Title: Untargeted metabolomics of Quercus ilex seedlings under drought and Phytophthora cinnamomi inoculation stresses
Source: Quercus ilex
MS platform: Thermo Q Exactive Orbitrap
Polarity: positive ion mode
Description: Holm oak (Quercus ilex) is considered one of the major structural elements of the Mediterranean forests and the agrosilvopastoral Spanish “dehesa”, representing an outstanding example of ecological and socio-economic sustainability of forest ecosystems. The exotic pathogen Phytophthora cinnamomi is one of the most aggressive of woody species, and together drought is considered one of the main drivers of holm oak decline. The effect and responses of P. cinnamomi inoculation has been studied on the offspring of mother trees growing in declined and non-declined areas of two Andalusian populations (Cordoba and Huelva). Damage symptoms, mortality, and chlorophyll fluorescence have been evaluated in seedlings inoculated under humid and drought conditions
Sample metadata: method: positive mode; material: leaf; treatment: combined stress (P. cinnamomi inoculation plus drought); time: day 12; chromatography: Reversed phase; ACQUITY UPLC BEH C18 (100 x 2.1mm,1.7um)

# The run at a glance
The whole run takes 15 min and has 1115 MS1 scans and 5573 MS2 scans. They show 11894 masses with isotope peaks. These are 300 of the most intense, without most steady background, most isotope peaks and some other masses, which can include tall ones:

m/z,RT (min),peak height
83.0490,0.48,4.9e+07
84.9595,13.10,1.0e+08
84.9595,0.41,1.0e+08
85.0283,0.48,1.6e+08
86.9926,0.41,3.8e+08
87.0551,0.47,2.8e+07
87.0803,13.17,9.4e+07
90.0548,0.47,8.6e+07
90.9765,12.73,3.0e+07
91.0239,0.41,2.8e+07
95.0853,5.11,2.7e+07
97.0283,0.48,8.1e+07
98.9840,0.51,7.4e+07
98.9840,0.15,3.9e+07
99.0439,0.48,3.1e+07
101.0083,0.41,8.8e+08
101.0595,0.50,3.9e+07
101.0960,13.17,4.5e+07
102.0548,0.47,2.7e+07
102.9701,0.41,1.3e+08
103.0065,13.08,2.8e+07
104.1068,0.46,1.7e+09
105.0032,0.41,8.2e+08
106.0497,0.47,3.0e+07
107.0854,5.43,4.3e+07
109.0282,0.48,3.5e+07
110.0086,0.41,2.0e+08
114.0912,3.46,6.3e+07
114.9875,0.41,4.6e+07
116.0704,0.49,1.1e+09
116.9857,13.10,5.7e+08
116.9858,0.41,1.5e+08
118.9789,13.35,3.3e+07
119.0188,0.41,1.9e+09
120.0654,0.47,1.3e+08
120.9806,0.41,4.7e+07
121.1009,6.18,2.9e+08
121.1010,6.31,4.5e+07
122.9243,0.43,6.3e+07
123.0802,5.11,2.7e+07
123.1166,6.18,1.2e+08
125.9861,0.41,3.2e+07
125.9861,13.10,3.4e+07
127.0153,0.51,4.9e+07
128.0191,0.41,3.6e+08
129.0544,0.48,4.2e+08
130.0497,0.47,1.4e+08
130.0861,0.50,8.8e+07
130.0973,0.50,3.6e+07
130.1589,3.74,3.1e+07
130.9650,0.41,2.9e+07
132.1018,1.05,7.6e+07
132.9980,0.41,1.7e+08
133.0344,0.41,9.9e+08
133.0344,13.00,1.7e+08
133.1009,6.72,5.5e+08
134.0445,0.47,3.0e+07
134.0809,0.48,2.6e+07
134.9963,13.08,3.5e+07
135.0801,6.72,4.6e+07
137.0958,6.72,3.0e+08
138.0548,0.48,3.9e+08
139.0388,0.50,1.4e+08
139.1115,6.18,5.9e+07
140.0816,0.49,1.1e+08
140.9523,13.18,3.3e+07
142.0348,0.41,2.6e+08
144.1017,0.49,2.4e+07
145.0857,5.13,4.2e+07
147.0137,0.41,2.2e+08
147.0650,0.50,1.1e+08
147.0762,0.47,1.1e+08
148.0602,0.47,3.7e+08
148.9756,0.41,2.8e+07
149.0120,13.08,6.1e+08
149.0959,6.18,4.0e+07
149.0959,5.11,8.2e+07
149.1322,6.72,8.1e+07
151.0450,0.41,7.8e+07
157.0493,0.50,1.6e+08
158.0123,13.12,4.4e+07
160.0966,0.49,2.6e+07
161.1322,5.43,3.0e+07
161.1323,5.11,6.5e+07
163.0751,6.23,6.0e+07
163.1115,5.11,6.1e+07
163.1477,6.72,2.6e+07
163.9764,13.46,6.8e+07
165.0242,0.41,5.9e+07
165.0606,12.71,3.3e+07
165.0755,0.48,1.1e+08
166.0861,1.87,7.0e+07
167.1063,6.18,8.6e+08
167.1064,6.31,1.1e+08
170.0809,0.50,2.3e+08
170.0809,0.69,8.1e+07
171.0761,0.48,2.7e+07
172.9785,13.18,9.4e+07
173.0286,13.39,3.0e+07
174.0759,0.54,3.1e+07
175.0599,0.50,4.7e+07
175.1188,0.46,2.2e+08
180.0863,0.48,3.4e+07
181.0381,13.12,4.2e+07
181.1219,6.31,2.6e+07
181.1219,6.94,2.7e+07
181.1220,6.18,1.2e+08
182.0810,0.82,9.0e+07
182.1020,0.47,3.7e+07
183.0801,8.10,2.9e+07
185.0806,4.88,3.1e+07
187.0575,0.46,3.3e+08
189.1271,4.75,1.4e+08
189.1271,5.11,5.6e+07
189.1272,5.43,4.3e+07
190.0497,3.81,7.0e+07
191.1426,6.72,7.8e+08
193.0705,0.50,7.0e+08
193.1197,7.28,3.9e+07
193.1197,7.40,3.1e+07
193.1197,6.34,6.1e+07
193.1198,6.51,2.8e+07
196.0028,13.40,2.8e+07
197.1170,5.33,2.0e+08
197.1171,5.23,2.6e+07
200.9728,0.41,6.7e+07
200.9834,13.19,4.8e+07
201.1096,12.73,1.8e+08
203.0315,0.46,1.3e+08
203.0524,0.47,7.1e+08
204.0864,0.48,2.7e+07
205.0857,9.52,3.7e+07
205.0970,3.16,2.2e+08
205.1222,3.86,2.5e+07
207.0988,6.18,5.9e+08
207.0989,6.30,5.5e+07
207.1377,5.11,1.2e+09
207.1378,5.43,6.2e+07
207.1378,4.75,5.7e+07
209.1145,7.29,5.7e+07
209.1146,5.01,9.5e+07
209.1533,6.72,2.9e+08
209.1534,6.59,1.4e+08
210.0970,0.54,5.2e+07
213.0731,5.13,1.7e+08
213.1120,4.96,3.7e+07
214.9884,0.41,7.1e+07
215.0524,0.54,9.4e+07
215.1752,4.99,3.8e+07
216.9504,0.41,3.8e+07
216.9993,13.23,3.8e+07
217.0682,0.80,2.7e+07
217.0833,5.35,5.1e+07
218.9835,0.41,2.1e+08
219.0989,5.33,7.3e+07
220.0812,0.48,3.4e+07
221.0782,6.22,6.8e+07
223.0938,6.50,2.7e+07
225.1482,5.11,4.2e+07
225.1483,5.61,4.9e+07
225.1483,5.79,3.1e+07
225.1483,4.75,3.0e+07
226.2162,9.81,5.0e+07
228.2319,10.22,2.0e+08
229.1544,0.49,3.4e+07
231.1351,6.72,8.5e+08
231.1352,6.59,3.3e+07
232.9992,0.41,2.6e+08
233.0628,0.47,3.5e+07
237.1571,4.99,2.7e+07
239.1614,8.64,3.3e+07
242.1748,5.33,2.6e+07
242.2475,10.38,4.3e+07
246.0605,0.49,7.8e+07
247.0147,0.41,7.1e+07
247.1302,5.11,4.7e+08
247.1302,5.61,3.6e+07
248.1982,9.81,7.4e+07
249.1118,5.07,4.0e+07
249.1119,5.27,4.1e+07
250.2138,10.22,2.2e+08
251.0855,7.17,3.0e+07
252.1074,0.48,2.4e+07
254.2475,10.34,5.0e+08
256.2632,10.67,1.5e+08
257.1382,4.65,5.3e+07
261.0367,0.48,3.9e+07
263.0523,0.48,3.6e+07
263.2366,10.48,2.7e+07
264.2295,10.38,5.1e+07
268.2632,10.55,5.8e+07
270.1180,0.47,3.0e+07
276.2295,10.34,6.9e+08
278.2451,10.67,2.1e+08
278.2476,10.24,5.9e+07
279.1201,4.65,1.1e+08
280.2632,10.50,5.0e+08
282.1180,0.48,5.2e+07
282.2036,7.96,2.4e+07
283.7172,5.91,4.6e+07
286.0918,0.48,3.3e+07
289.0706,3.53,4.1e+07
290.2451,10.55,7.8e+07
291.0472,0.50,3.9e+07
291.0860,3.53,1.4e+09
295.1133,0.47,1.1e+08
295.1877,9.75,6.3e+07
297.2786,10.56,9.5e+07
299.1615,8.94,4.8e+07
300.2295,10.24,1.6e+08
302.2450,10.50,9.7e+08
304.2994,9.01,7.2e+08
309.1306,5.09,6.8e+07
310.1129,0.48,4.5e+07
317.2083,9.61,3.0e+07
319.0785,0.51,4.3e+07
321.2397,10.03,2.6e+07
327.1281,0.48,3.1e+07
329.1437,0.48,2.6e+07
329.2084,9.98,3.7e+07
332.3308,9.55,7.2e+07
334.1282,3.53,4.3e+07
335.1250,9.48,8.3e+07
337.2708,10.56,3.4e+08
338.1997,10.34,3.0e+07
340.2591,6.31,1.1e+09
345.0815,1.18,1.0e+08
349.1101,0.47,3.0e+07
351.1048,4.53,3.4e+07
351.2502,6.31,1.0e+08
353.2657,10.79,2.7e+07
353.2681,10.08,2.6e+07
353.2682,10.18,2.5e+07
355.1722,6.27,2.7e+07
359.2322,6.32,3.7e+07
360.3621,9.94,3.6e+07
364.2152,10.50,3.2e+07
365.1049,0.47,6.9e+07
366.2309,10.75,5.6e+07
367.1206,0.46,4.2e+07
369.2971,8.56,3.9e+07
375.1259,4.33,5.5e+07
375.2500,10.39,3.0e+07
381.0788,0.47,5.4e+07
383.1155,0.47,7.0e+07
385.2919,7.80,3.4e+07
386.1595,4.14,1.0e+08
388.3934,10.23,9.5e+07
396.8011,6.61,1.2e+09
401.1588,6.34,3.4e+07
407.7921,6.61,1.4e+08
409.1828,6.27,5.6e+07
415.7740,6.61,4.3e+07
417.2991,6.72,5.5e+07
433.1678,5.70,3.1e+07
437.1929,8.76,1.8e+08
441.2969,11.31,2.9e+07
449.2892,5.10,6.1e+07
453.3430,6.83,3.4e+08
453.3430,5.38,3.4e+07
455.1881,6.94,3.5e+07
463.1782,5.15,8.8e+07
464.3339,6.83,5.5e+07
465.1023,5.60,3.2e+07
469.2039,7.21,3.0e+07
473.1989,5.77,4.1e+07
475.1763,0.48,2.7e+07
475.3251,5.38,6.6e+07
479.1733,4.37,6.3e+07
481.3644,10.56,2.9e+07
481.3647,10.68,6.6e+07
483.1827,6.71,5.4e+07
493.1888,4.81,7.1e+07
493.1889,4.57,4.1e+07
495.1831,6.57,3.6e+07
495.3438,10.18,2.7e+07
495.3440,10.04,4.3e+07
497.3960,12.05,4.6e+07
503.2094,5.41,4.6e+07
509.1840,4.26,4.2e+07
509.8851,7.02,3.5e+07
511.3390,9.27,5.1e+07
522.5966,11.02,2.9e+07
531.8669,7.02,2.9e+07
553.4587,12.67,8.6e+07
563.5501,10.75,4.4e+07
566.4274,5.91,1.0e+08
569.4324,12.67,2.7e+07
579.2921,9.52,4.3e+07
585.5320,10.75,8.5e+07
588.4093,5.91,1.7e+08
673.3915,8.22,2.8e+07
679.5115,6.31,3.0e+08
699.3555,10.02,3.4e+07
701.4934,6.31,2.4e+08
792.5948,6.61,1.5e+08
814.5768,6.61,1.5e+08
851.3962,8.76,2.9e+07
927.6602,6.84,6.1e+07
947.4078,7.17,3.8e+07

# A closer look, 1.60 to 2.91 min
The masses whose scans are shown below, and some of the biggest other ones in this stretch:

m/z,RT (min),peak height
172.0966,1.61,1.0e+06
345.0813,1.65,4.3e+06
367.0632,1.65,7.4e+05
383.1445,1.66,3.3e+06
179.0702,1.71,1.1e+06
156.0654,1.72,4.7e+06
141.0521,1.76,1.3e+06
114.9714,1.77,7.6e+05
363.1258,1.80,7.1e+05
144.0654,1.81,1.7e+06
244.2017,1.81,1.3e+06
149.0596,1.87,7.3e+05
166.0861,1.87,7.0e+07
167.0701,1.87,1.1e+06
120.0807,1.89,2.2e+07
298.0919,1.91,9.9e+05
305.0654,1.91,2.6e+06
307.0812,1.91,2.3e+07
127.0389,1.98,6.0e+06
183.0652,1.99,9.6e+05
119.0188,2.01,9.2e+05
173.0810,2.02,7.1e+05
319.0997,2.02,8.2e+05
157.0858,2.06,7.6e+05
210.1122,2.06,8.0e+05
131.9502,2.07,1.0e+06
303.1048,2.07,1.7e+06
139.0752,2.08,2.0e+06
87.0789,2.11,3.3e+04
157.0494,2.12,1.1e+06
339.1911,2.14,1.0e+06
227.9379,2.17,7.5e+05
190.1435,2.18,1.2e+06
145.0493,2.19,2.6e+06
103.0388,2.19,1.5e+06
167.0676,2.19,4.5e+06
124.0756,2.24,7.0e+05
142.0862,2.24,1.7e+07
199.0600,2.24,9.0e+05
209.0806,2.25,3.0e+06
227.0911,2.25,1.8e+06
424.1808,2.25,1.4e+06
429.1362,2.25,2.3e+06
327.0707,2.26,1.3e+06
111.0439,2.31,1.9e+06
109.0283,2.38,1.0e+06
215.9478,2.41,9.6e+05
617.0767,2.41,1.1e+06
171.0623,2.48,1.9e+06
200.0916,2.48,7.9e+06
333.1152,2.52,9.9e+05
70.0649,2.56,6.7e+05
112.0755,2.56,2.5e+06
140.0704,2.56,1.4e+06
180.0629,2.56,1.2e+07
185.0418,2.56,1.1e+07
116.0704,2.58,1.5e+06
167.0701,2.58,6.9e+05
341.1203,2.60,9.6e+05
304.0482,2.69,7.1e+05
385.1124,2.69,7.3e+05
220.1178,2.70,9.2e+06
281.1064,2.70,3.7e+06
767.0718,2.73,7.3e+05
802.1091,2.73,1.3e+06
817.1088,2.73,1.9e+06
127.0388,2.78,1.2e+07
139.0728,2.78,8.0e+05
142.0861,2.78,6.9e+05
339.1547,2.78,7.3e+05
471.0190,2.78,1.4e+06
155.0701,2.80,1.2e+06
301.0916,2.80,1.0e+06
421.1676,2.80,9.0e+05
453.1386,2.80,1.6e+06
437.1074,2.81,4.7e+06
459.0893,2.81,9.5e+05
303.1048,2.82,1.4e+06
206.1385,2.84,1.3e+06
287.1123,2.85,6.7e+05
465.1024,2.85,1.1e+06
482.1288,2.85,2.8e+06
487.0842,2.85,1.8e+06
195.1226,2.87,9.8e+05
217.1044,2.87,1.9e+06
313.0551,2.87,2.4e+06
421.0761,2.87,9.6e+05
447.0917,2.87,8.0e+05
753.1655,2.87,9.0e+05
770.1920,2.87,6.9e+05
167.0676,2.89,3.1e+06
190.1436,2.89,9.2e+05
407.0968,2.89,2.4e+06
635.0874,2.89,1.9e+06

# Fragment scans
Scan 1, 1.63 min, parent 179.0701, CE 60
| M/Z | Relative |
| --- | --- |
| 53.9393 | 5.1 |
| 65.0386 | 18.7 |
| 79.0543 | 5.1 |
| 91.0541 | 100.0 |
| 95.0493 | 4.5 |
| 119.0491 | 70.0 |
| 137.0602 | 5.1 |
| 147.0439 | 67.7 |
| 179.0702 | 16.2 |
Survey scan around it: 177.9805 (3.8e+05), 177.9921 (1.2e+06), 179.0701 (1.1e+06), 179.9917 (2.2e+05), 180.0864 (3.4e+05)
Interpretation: Tentatively Methyl 4-hydroxycinnamate, COC(=O)C=Cc1ccc(O)cc1 (C10H10O3, [M+H]+).
Annotated peaks: 65.0386 C5H5+; 79.0543 C6H7+; 91.0541 C7H7+ (loss of C3H4O3); 95.0493 C6H7O+ (loss of C4H4O2); 119.0491 C8H7O+ (loss of C2H4O2); 137.0602 C8H9O2+ (loss of C2H2O); 147.0439 C9H7O2+ (loss of CH4O); 179.0702 C10H11O3+ precursor
Chance of each structure for C10H10O3 [M+H]+: Methyl 4-hydroxycinnamate, COC(=O)C=Cc1ccc(O)cc1, p=51%; none of these, p=49%

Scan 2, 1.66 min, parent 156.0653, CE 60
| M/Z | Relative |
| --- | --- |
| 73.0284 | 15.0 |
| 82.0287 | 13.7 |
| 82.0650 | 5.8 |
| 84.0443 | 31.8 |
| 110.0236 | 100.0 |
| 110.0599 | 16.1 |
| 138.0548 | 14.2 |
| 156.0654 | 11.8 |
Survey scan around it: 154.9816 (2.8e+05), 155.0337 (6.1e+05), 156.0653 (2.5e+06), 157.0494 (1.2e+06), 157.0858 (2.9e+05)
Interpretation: Likely formula C7H9NO3 ([M+H]+, ion C7H10NO3+).
Annotated peaks: 73.0284 C3H5O2+ (loss of C4H5NO); 82.0287 C4H4NO+ (loss of C3H6O2); 82.0650 C5H8N+ (loss of C2H2O3); 84.0443 C4H6NO+ (loss of C3H4O2); 110.0236 C5H4NO2+ (loss of C2H6O); 110.0599 C6H8NO+ (loss of CH2O2); 138.0548 C7H8NO2+ (loss of H2O); 156.0654 C7H10NO3+ precursor

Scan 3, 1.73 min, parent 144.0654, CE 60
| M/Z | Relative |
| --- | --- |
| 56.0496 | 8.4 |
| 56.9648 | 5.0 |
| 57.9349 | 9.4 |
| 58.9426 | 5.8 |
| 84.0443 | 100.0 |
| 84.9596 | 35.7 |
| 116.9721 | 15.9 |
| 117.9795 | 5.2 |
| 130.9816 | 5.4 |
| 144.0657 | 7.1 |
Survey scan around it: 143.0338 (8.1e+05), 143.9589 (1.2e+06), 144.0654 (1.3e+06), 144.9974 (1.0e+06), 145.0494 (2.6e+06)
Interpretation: Composition C6H10NO3+; not identified further. This ion alone may not settle the call.

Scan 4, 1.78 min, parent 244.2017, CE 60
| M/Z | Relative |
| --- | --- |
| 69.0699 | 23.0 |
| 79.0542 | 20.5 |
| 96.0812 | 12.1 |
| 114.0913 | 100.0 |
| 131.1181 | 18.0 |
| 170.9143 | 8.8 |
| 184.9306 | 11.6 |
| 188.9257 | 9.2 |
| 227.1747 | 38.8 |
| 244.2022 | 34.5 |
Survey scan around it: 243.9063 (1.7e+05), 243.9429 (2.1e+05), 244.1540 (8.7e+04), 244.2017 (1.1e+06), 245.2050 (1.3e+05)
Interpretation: Composition C12H26N3O2+; not identified further.
Annotated peaks: 69.0699 C5H9+; 79.0542 C6H7+; 96.0812 C6H10N+; 114.0913 C6H12NO+; 131.1181 C6H15N2O+; 227.1747 C12H23N2O2+ (loss of NH3); 244.2022 C12H26N3O2+ precursor

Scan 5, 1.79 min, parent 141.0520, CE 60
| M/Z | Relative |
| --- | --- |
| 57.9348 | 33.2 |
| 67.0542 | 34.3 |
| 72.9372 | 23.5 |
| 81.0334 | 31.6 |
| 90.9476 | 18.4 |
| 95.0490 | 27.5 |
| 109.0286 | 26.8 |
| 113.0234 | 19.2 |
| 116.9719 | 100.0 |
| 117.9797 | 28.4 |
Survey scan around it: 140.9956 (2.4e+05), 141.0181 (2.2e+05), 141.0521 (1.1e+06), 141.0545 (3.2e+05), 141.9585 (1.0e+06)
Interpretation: Composition C5H10NaO3+; not identified further. This ion alone may not settle the call. Some main peaks are unassigned, so the spectrum may be mixed. The spectrum may be mixed.

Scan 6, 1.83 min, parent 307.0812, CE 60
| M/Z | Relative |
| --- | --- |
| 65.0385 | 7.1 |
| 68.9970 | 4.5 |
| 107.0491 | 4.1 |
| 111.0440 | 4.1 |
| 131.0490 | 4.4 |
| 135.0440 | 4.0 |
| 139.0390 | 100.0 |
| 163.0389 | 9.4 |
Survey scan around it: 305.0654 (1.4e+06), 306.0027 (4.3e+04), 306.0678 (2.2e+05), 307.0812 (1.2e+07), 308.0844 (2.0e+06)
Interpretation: [M+H]+ of C15H14O7. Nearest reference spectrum Epigallocatechin, Oc1cc(O)c2c(c1)OC(c1cc(O)c(O)c(O)c1)C(O)C2; the fit is partial, so an isomer is as likely. Compound class: Phenylpropanoids and polyketides > Flavonoids.
Annotated peaks: 111.0440 C6H7O2+; 135.0440 C8H7O2+; 139.0390 C7H7O3+; 163.0389 C9H7O3+

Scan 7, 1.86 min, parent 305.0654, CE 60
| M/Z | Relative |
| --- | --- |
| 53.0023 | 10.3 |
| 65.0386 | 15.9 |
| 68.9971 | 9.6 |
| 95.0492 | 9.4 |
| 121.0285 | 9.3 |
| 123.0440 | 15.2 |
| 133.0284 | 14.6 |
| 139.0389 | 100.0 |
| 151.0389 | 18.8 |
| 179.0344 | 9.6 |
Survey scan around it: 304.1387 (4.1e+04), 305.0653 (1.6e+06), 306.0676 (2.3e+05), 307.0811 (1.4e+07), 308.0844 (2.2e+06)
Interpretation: Likely formula C15H12O7 ([M+H]+, ion C15H13O7+).
Annotated peaks: 53.0023 C3HO+; 65.0386 C5H5+; 68.9971 C3HO2+; 95.0492 C6H7O+; 121.0285 C7H5O2+; 123.0440 C7H7O2+; 133.0284 C8H5O2+; 139.0389 C7H7O3+; 151.0389 C8H7O3+; 179.0344 C9H7O4+

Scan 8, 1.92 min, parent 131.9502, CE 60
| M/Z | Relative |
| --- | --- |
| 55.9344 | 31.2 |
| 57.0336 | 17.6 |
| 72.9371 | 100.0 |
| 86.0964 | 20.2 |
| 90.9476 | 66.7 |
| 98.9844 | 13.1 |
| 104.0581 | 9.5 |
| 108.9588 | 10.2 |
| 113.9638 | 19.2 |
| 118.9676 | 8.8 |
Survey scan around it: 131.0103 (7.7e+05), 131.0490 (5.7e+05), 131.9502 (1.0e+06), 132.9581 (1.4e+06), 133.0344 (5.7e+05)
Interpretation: Likely inorganic or metal-containing ion. The spectrum may be mixed.

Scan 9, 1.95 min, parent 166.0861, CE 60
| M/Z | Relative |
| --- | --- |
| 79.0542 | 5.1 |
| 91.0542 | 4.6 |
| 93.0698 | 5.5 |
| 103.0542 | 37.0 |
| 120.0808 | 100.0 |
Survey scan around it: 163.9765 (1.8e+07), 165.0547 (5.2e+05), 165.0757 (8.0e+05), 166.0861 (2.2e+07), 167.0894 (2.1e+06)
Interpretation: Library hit: Phenylalanine; C9H11NO2; [M+H]+; NC(Cc1ccccc1)C(=O)O. Class: Organic acids and derivatives / Carboxylic acids and derivatives.
Annotated peaks: 79.0542 C6H7+ (*c1ccccc1); 91.0542 C7H7+ benzyl/tropylium; 93.0698 C7H9+ (*Cc1ccccc1); 103.0542 C8H7+ (loss of CH5NO2); 120.0808 C8H10N+ phenylalanine immonium

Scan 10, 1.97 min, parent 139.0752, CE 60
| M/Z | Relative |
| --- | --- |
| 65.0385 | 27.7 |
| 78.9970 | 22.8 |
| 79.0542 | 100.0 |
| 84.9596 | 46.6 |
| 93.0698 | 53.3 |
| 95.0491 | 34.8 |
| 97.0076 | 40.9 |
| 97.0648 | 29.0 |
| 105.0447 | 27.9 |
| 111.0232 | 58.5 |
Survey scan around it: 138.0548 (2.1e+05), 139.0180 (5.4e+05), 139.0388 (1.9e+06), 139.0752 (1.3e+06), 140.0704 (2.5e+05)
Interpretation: Composition C8H11O2+; not identified further.
Annotated peaks: 65.0385 C5H5+ (loss of C3H6O2); 79.0542 C6H7+ (loss of C2H4O2); 93.0698 C7H9+ (loss of CH2O2); 95.0491 C6H7O+ (loss of C2H4O); 97.0648 C6H9O+ (loss of C2H2O)

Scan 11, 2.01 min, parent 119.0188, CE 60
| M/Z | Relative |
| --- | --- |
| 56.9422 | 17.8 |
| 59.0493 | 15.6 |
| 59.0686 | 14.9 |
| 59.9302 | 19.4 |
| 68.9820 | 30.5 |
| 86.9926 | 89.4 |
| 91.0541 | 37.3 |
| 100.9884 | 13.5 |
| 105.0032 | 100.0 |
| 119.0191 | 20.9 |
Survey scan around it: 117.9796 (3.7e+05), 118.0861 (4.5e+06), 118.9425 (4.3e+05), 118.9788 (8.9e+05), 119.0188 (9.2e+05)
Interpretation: Reads as magnesium adduct ion (MgC2H7O4+). The spectrum may be mixed.

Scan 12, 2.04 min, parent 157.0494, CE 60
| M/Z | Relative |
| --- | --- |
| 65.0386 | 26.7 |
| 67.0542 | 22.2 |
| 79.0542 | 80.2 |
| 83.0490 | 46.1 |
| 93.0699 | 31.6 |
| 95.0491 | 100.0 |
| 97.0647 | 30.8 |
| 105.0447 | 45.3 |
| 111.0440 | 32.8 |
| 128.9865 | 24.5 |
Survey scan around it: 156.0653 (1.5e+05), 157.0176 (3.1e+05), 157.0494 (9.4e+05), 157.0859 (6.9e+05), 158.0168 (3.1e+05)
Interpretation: Composition C7H9O4+; not identified further. May be an in-source fragment.
Annotated peaks: 65.0386 C5H5+ (loss of C2H4O4); 67.0542 C5H7+ (loss of C2H2O4); 79.0542 C6H7+ (loss of CH2O4); 83.0490 C5H7O+ (loss of C2H2O3); 95.0491 C6H7O+ (loss of CH2O3); 111.0440 C6H7O2+ (loss of CH2O2)

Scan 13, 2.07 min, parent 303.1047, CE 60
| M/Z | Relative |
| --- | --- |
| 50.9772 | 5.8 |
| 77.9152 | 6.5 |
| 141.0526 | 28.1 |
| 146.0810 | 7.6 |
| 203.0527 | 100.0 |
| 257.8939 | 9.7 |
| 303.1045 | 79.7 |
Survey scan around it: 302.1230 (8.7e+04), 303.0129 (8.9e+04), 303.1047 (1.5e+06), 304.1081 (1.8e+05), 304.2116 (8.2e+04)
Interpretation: Composition C11H20NaO8+; not identified further.
Annotated peaks: 141.0526 C5H10NaO3+; 203.0527 C6H12NaO6+; 303.1045 C11H20NaO8+ precursor

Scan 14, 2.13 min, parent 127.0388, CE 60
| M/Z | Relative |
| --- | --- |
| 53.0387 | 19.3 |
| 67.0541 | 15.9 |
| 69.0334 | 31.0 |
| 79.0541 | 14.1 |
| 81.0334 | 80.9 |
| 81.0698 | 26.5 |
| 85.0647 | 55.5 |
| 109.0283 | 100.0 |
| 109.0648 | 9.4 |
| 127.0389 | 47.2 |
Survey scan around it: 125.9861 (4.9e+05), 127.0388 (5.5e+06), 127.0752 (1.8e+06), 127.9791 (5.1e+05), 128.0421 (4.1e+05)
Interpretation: Composition C6H7O3+; not identified further.
Annotated peaks: 53.0387 C4H5+ (loss of C2H2O3); 69.0334 C4H5O+ (loss of C2H2O2); 81.0334 C5H5O+ (loss of CH2O2); 109.0283 C6H5O2+ (loss of H2O); 127.0389 C6H7O3+ precursor

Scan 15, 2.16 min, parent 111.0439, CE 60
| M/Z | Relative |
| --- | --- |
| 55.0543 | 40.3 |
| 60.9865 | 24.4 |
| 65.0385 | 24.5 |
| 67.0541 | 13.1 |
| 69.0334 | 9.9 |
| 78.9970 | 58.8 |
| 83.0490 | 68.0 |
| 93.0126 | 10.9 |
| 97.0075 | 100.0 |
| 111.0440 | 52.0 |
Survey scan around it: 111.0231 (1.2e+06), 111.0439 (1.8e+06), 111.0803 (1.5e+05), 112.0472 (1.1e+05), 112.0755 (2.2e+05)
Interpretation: Composition C6H7O2+; not identified further. May be an in-source fragment.

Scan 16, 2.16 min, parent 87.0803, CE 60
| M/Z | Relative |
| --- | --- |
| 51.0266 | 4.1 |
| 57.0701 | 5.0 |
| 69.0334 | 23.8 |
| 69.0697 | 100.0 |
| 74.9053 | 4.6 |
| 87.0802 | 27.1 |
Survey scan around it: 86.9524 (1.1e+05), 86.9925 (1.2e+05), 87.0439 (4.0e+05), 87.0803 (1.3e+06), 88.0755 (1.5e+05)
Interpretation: Likely formula C5H10O ([M+H]+, ion C5H11O+).
Annotated peaks: 57.0701 C4H9+ (loss of CH2O); 69.0697 C5H9+ (loss of H2O); 87.0802 C5H11O+ precursor
Chance of each structure for C5H10O [M+H]+: Cyclopentanol, OC1CCCC1, p=25%; 2-Methyltetrahydrofuran, CC1CCCO1, p=5%; Isoprenol, C=C(C)CCO, p=4%; Tetrahydropyran, C1CCOCC1, p=3%; none of these, p=63%

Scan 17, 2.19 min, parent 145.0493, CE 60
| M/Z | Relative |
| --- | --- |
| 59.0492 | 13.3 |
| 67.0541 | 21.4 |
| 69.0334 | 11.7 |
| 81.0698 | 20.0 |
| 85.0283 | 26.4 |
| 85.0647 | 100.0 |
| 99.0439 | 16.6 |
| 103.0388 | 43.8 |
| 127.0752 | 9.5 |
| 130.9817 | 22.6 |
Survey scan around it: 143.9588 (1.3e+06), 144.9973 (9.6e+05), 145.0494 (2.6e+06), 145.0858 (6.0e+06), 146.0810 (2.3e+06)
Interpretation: Composition C6H9O4+; not identified further.
Annotated peaks: 59.0492 C3H7O+ (loss of C3H2O3); 67.0541 C5H7+ (loss of CH2O4); 69.0334 C4H5O+ (loss of C2H4O3); 85.0283 C4H5O2+ (loss of C2H4O2); 99.0439 C5H7O2+ (loss of CH2O2); 103.0388 C4H7O3+ (loss of C2H2O)

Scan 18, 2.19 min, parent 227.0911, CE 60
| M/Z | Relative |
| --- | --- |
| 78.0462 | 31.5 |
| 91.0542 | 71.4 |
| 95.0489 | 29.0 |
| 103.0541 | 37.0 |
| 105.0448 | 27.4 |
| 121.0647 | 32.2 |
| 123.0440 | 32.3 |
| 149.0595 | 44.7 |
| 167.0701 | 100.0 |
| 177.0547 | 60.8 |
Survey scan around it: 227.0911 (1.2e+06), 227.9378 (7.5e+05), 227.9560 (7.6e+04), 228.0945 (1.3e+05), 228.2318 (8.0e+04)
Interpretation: Likely formula C11H14O5 ([M+H]+, ion C11H15O5+).
Annotated peaks: 78.0462 C6H6+•; 91.0542 C7H7+; 95.0489 C6H7O+; 103.0541 C8H7+; 121.0647 C8H9O+; 123.0440 C7H7O2+; 149.0595 C9H9O2+ (loss of C2H6O3); 167.0701 C9H11O3+ (loss of C2H4O2); 177.0547 C10H9O3+

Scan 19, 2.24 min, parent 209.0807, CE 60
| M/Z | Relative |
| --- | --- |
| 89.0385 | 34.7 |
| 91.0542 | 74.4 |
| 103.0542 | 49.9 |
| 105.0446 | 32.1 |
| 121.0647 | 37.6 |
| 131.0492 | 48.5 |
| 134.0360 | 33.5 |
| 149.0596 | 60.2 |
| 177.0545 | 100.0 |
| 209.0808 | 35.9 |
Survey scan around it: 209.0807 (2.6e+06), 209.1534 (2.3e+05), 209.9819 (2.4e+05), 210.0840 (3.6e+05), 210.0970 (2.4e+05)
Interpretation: Composition C11H13O4+; not identified further.
Annotated peaks: 89.0385 C7H5+; 91.0542 C7H7+; 103.0542 C8H7+; 121.0647 C8H9O+ (loss of C3H4O3); 131.0492 C9H7O+ (loss of C2H6O3); 134.0360 C8H6O2+•; 149.0596 C9H9O2+ (loss of C2H4O2); 177.0545 C10H9O3+ (loss of CH4O); 209.0808 C11H13O4+ precursor

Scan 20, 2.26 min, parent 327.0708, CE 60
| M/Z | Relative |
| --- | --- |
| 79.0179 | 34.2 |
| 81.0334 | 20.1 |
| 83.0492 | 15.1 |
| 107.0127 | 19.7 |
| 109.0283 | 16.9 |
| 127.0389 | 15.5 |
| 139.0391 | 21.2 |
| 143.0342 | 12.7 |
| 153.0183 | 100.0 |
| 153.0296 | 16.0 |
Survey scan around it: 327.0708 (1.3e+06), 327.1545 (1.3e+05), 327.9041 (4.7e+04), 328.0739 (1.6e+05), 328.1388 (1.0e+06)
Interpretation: Likely formula C14H14O9 ([M+H]+, ion C14H15O9+).
Annotated peaks: 79.0179 C5H3O+; 81.0334 C5H5O+; 83.0492 C5H7O+; 109.0283 C6H5O2+; 127.0389 C6H7O3+; 139.0391 C7H7O3+; 143.0342 C6H7O4+; 153.0183 C7H5O4+
Chance of each structure: 3-Galloylshikimic acid, O=C(O)C1=CC(OC(=O)c2cc(O)c(O)c(O)c2)C(O)C(O)C1 as [M+H]+, p=12%; Theogallin, O=C(OC1CC(O)(C(=O)O)CC(O)C1O)c1cc(O)c(O)c(O)c1 as [M+H-H2O]+, p=8%; O=C(O)C1=CC(O)C(OC(=O)c2cc(O)c(O)c(O)c2)C(O)C1 as [M+H]+, p=3%; none of these, p=77%

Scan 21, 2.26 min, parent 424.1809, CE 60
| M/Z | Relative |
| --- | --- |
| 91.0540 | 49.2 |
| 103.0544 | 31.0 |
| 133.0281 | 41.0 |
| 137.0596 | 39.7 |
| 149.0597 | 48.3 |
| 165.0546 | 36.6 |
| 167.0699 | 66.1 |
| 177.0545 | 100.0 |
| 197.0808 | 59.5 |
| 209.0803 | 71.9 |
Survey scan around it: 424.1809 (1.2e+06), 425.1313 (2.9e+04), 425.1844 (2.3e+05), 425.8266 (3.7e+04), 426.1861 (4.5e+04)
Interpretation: Tentatively COc1cc(C(O)C(CO)OC2OC(CO)C(O)C(O)C2O)cc(OC)c1O or a related isomer (C17H26O11, [M+NH4]+).
Annotated peaks: 91.0540 C7H7+; 103.0544 C8H7+; 133.0281 C8H5O2+; 137.0596 C8H9O2+; 149.0597 C9H9O2+; 165.0546 C9H9O3+; 167.0699 C9H11O3+; 177.0545 C10H9O3+; 197.0808 C10H13O4+; 209.0803 C11H13O4+

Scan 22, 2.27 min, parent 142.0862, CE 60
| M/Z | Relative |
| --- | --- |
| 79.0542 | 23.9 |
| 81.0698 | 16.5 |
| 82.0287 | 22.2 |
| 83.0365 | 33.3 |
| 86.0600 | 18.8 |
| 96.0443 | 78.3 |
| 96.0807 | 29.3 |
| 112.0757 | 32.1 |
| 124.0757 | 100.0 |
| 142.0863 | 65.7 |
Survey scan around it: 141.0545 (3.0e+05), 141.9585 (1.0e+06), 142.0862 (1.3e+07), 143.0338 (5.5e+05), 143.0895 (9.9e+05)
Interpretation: Likely formula C7H11NO2 ([M+H]+, ion C7H12NO2+).
Annotated peaks: 79.0542 C6H7+ (loss of CH5NO2); 81.0698 C6H9+ (loss of CH3NO2); 82.0287 C4H4NO+ (loss of C3H8O); 86.0600 C4H8NO+ (loss of C3H4O); 96.0443 C5H6NO+ (loss of C2H6O); 96.0807 C6H10N+ (loss of CH2O2); 112.0757 C6H10NO+ (loss of CH2O); 124.0757 C7H10NO+ (loss of H2O); 142.0863 C7H12NO2+ precursor
Chance of each structure for C7H11NO2 [M+H]+: CC(CO)C1C=CC(=O)N1 (in silico), p=7%; 2-(1,3-oxazol-5-yl)butan-1-ol, CCC(CO)c1cnco1, p=5%; 3-(3-hydroxypropylidene)pyrrolidin-2-one, O=C1NCCC1=CCCO, p=3%; none of these, p=85%

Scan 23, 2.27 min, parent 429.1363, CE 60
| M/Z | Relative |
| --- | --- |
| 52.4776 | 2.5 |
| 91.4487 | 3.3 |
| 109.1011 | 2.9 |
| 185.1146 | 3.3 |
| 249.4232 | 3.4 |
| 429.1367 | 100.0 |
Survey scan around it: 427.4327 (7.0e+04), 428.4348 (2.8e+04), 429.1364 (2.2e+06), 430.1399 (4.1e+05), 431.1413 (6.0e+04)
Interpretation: Elutes with scan 21, and the two masses fit one molecule, C17H26O11, as [M+NH4]+ there and [M+Na]+ here. The ion is then C17H26NaO11+.

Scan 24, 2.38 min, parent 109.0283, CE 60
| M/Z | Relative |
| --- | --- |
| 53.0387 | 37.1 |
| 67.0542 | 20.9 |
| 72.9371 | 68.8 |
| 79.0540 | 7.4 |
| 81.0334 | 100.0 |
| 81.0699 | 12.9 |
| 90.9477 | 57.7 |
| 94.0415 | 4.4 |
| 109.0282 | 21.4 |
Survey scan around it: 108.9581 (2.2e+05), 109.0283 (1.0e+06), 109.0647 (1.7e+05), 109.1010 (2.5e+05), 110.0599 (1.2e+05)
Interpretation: Composition C6H5O2+; not identified further.

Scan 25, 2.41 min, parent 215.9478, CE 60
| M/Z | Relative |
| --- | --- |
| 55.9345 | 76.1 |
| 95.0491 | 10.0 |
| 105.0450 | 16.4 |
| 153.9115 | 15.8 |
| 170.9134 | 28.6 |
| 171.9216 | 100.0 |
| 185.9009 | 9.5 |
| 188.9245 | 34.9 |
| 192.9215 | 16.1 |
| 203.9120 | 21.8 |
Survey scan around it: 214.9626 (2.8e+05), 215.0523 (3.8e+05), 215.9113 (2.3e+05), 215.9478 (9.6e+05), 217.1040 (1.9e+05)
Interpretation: Likely inorganic or metal-containing ion.

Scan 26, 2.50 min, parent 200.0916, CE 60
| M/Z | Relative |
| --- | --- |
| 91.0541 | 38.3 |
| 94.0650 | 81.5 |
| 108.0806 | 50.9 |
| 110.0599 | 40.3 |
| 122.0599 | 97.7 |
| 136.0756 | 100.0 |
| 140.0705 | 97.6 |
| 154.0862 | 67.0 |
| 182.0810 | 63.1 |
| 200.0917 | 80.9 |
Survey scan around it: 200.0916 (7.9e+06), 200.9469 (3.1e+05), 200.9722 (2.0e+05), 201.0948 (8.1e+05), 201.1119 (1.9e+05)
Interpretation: Composition C9H14NO4+; not identified further.
Annotated peaks: 91.0541 C7H7+; 94.0650 C6H8N+; 108.0806 C7H10N+ (loss of C2H4O4); 110.0599 C6H8NO+ (loss of C3H6O3); 122.0599 C7H8NO+ (loss of C2H6O3); 136.0756 C8H10NO+ (loss of CH2O2 + H2O); 140.0705 C7H10NO2+ (loss of C2H4O2); 154.0862 C8H12NO2+ (loss of CH2O2); 182.0810 C9H12NO3+ (loss of H2O); 200.0917 C9H14NO4+ precursor

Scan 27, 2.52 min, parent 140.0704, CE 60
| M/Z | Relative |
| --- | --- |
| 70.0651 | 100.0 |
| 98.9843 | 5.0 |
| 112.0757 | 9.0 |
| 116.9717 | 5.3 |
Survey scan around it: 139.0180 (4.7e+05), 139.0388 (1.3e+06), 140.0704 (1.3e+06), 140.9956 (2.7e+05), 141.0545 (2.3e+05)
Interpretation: Composition C7H10NO2+; not identified further. This ion alone may not settle the call.
Annotated peaks: 70.0651 C4H8N+ (loss of C3H2O2); 112.0757 C6H10NO+ (loss of CO)

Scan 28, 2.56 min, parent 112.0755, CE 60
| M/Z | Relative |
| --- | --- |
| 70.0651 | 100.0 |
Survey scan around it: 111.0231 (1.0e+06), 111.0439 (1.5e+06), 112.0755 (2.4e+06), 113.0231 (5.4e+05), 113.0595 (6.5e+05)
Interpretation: Composition C6H10NO+; not identified further. A better scan would help confirm this.
Annotated peaks: 70.0651 C4H8N+ (loss of C2H2O)

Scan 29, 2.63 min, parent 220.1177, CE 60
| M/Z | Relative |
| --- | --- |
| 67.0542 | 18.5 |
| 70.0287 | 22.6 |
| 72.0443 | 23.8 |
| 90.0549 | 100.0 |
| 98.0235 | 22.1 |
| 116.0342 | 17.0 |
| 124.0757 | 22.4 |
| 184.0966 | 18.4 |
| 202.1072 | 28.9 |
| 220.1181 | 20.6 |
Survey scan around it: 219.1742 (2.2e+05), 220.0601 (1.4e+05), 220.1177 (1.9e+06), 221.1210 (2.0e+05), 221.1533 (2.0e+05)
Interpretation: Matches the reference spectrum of pantothenic acid. Formula C9H17NO5, ion [M+H]+, structure CC(C)(CO)C(O)C(=O)NCCC(=O)O.
Annotated peaks: 67.0542 C5H7+; 70.0287 C3H4NO+; 72.0443 C3H6NO+; 90.0549 C3H8NO2+; 98.0235 C4H4NO2+; 116.0342 C4H6NO3+ (*C(=O)NCCC(=O)O); 124.0757 C7H10NO+; 184.0966 C9H14NO3+ (loss of 2 H2O); 202.1072 C9H16NO4+ (loss of H2O); 220.1181 C9H18NO5+ precursor

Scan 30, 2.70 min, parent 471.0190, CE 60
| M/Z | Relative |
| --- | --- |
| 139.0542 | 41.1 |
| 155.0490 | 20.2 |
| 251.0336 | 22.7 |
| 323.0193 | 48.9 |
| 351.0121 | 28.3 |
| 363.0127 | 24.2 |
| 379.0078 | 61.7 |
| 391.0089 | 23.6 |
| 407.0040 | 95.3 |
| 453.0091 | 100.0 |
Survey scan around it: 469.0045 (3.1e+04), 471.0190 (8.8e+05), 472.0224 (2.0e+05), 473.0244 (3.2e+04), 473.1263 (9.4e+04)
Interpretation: Likely formula C21H10O13 ([M+H]+, ion C21H11O13+).
Chance of each structure for C21H10O13 [M+H]+: Flavogallonic acid, O=C(O)c1cc(O)c(O)c(O)c1-c1c(O)c(O)c2oc(=O)c3cc(O)c(O)c4oc(=O)c1c2c43, p=37%; O=C(O)c1c2c(cc3oc(=O)c4c(O)c(O)c(O)c(O)c4c13)oc(=O)c1cc(O)c(O)c(O)c12 (in silico), p=3%; none of these, p=60%

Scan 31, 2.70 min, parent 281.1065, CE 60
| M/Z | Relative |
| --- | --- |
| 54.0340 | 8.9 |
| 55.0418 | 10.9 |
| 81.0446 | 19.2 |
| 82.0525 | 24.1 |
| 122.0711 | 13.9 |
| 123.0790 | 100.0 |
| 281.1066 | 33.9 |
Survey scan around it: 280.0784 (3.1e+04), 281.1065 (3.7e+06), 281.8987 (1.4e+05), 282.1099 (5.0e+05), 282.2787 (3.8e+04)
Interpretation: Likely formula C12H16N4O2S ([M+H]+, ion C12H17N4O2S+).
Annotated peaks: 54.0340 C3H4N+; 81.0446 C4H5N2+; 122.0711 C6H8N3+; 123.0790 C6H9N3+•; 281.1066 C12H17N4O2S+ precursor
Chance of each structure for C12H16N4O2S [M+H]+: Cc1ncc(Cn2c(C)c(CCO)sc2=O)c(N)n1, p=50%; none of these, p=50%

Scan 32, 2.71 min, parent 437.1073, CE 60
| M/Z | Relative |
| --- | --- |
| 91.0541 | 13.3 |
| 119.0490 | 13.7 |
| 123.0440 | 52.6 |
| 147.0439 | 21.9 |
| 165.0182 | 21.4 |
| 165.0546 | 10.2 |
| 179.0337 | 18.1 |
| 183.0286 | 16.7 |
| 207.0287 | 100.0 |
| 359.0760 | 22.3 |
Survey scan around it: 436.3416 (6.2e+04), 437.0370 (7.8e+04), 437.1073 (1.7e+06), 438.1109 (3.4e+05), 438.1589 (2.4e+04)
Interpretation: Likely formula C20H20O11 ([M+H]+, ion C20H21O11+).
Annotated peaks: 91.0541 C7H7+; 119.0490 C8H7O+; 123.0440 C7H7O2+; 147.0439 C9H7O2+; 165.0182 C8H5O4+; 165.0546 C9H9O3+; 179.0337 C9H7O4+; 183.0286 C8H7O5+; 207.0287 C10H7O5+; 359.0760 C18H15O8+ (loss of C2H6O3)

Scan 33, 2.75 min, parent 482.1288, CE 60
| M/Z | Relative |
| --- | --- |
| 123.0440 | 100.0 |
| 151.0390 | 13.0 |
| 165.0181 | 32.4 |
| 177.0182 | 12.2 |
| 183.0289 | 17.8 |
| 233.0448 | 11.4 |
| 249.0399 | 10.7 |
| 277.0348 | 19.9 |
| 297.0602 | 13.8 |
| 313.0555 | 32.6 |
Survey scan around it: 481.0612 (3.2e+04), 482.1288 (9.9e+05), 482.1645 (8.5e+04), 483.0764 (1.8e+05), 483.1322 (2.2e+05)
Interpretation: Likely formula C21H20O12 ([M+NH4]+, ion C21H24NO12+).
Annotated peaks: 123.0440 C7H7O2+; 151.0390 C8H7O3+; 165.0181 C8H5O4+; 177.0182 C9H5O4+; 183.0289 C8H7O5+; 233.0448 C12H9O5+; 249.0399 C12H9O6+; 277.0348 C13H9O7+; 297.0602 C13H13O8+; 313.0555 C13H13O9+

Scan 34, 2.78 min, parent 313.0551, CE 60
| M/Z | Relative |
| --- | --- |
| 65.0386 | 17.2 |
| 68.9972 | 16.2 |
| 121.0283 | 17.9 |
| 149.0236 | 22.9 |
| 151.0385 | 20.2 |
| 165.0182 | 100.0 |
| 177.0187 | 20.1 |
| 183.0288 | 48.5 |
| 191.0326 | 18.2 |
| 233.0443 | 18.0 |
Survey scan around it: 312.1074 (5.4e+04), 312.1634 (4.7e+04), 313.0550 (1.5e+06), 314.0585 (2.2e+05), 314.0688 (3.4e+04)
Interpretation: Elutes with scan 33, whose fragments include this mass, so it may be a piece formed before the scan. From this scan alone: Composition C13H13O9+; not identified further.
Annotated peaks: 65.0386 C5H5+; 68.9972 C3HO2+; 121.0283 C7H5O2+; 149.0236 C8H5O3+; 151.0385 C8H7O3+; 165.0182 C8H5O4+; 177.0187 C9H5O4+; 183.0288 C8H7O5+; 233.0443 C12H9O5+ (loss of CH4O4)

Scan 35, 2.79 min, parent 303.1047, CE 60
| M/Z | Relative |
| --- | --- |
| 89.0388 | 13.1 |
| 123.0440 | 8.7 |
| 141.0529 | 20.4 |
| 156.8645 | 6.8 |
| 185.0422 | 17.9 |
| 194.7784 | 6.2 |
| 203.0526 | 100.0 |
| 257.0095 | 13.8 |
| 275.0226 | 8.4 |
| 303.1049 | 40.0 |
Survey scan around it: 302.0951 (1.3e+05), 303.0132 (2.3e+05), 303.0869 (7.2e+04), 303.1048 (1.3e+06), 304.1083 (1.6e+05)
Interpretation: Likely formula C11H20O8 ([M+Na]+, ion C11H20NaO8+).
Annotated peaks: 89.0388 C7H5+; 123.0440 C7H7O2+; 141.0529 C5H10NaO3+; 185.0422 C6H10NaO5+; 203.0526 C6H12NaO6+; 303.1049 C11H20NaO8+ precursor

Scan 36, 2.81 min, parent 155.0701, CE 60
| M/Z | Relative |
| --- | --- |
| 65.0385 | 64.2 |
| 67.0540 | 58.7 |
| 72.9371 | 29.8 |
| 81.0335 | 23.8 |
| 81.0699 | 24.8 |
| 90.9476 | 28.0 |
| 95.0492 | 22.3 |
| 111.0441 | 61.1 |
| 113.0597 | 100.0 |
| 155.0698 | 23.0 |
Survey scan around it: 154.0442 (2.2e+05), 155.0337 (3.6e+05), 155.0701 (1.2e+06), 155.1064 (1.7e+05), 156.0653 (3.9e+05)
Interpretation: Likely formula C8H10O3 ([M+H]+, ion C8H11O3+).
Annotated peaks: 65.0385 C5H5+ (loss of C3H6O3); 67.0540 C5H7+ (loss of C3H4O3); 81.0335 C5H5O+ (loss of C3H6O2); 81.0699 C6H9+ (loss of C2H2O3); 95.0492 C6H7O+ (loss of C2H4O2); 111.0441 C6H7O2+ (loss of C2H4O); 113.0597 C6H9O2+ (loss of C2H2O); 155.0698 C8H11O3+ precursor

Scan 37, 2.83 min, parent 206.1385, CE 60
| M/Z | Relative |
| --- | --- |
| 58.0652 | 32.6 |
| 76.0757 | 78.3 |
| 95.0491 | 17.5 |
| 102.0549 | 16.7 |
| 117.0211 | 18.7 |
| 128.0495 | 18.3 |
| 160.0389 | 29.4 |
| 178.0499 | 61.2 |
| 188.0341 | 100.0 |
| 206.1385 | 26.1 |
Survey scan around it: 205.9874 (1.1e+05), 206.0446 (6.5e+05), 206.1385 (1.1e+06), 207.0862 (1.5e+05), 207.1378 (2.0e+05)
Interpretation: Tentative composition C9H20NO4+. Some main peaks are unassigned, so the spectrum may be mixed.

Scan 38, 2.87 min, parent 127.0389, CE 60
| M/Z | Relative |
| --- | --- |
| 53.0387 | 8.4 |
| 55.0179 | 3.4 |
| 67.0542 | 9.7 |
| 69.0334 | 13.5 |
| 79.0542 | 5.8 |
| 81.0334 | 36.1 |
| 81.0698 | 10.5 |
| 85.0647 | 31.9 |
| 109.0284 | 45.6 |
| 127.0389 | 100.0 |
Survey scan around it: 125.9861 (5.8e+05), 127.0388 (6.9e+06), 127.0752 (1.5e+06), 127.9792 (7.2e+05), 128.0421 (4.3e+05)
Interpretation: Composition C6H7O3+; not identified further.
Annotated peaks: 53.0387 C4H5+ (loss of C2H2O3); 55.0179 C3H3O+ (loss of C3H4O2); 69.0334 C4H5O+ (loss of C2H2O2); 81.0334 C5H5O+ (loss of CH2O2); 109.0284 C6H5O2+ (loss of H2O); 127.0389 C6H7O3+ precursor

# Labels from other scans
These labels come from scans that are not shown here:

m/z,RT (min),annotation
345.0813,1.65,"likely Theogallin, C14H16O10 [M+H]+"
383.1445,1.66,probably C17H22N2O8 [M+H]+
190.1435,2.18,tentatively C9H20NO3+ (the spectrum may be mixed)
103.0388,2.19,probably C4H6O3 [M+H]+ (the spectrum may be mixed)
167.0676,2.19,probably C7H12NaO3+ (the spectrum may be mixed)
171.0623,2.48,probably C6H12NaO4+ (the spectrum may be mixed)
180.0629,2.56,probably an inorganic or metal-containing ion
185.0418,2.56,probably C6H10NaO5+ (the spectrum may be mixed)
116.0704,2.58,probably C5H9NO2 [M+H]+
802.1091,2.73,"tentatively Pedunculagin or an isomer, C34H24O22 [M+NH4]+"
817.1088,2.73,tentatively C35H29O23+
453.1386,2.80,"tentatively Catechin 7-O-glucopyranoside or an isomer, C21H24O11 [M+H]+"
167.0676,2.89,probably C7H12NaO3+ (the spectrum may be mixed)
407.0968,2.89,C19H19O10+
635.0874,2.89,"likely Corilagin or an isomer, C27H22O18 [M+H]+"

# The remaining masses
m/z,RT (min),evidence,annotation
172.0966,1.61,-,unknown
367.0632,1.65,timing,probably [M+Na]+ of the molecule that gives 345.0813 (likely Theogallin)
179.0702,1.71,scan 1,"tentatively Methyl 4-hydroxycinnamate, C10H10O3 [M+H]+"
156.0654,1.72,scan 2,probably C7H9NO3 [M+H]+
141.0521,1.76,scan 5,probably C5H10NaO3+ (the spectrum may be mixed)
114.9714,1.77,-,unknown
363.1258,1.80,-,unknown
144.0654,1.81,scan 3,probably C6H10NO3+
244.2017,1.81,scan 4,C12H26N3O2+
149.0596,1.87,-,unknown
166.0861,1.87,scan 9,"putatively Phenylalanine, C9H11NO2 [M+H]+"
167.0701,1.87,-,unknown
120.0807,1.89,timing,probably an in-source fragment of the molecule that gives 166.0861 (putatively Phenylalanine)
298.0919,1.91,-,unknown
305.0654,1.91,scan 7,probably C15H12O7 [M+H]+
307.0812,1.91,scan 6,"tentatively Epigallocatechin or an isomer, C15H14O7 [M+H]+"
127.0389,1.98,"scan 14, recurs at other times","C6H7O3+ (perhaps background, or a peak's tail)"
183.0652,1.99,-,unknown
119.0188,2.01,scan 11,probably a magnesium adduct ion
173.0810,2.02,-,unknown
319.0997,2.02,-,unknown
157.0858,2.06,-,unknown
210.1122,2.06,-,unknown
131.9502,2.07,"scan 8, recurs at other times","probably an inorganic or metal-containing ion (perhaps background, or a peak's tail)"
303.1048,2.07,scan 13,C11H20NaO8+
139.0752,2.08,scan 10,C8H11O2+
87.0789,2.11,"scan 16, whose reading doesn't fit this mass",unknown
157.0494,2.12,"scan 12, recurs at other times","C7H9O4+ (perhaps background, or a peak's tail)"
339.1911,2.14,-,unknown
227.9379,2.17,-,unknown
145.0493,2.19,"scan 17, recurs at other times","C6H9O4+ (perhaps background, or a peak's tail)"
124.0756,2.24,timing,probably [M+H-H2O]+ of the molecule that gives 142.0862 (C7H11NO2)
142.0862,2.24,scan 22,probably C7H11NO2 [M+H]+
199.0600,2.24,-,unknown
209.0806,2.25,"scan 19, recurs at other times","C11H13O4+ (perhaps background, or a peak's tail)"
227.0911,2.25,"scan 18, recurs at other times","probably C11H14O5 [M+H]+ (perhaps background, or a peak's tail)"
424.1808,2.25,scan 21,"tentatively COc1cc(C(O)C(CO)OC2OC(CO)C(O)C(O)C2O)cc(OC)c1O or an isomer, C17H26O11 [M+NH4]+"
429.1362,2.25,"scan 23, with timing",probably [M+Na]+ of the molecule that gives 424.1808 (C17H26O11)
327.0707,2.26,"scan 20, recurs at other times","probably C14H14O9 [M+H]+ (perhaps background, or a peak's tail)"
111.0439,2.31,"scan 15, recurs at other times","probably C6H7O2+ (perhaps background, or a peak's tail)"
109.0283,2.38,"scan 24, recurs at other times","probably C6H5O2+ (perhaps background, or a peak's tail)"
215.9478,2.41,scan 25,probably an inorganic or metal-containing ion
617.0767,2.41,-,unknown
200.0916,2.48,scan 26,C9H14NO4+
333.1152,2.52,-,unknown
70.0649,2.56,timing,probably an in-source fragment of the molecule that gives 112.0755 (C6H10NO+)
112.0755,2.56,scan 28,probably C6H10NO+
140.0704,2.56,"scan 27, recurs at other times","probably C7H10NO2+ (perhaps background, or a peak's tail)"
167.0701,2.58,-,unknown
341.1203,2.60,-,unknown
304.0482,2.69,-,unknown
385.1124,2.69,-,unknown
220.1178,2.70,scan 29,"putatively pantothenic acid, C9H17NO5 [M+H]+"
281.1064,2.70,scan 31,probably C12H16N4O2S [M+H]+
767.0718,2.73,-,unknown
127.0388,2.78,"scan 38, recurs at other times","C6H7O3+ (perhaps background, or a peak's tail)"
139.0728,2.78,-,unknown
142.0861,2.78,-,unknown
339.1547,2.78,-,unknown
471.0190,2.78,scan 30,probably C21H10O13 [M+H]+
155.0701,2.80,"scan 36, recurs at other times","probably C8H10O3 [M+H]+ (perhaps background, or a peak's tail)"
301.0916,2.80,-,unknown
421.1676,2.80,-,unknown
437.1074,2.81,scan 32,probably C20H20O11 [M+H]+
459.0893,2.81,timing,probably [M+Na]+ of the molecule that gives 437.1074 (C20H20O11)
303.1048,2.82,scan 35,probably C11H20O8 [M+Na]+
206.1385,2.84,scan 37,tentatively C9H20NO4+ (the spectrum may be mixed)
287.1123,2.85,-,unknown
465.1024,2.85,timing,probably [M+H]+ of the molecule that gives 482.1288 (C21H20O12)
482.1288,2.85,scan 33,probably C21H20O12 [M+NH4]+
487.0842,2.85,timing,probably [M+Na]+ of the molecule that gives 482.1288 (C21H20O12)
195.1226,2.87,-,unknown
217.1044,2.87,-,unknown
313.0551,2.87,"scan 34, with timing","C13H13O9+, probably an in-source fragment of the molecule that gives 482.1288 (C21H20O12)"
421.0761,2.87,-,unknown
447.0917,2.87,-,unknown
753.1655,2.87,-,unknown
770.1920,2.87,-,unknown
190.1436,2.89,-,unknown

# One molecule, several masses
- At 1.65 min, 2 masses probably come from one molecule, likely Theogallin (C14H16O10): 345.0813 [M+H]+ and 367.0632 [M+Na]+.
- At 1.87 min, 2 masses probably come from one molecule, putatively Phenylalanine (C9H11NO2): 166.0861 [M+H]+ and 120.0807 fragment.
- At 2.24 min, 2 masses probably come from one molecule, C7H11NO2: 142.0862 [M+H]+ and 124.0756 [M+H-H2O]+.
- At 2.25 min, 2 masses probably come from one molecule, tentatively COc1cc(C(O)C(CO)OC2OC(CO)C(O)C(O)C2O)cc(OC)c1O or an isomer (C17H26O11): 424.1808 [M+NH4]+ and 429.1362 [M+Na]+.
- At 2.81 min, 2 masses probably come from one molecule, C20H20O11: 437.1074 [M+H]+ and 459.0893 [M+Na]+.
- At 2.85 min, 4 masses probably come from one molecule, C21H20O12: 482.1288 [M+NH4]+, 465.1024 [M+H]+, 487.0842 [M+Na]+ and 313.0551 fragment.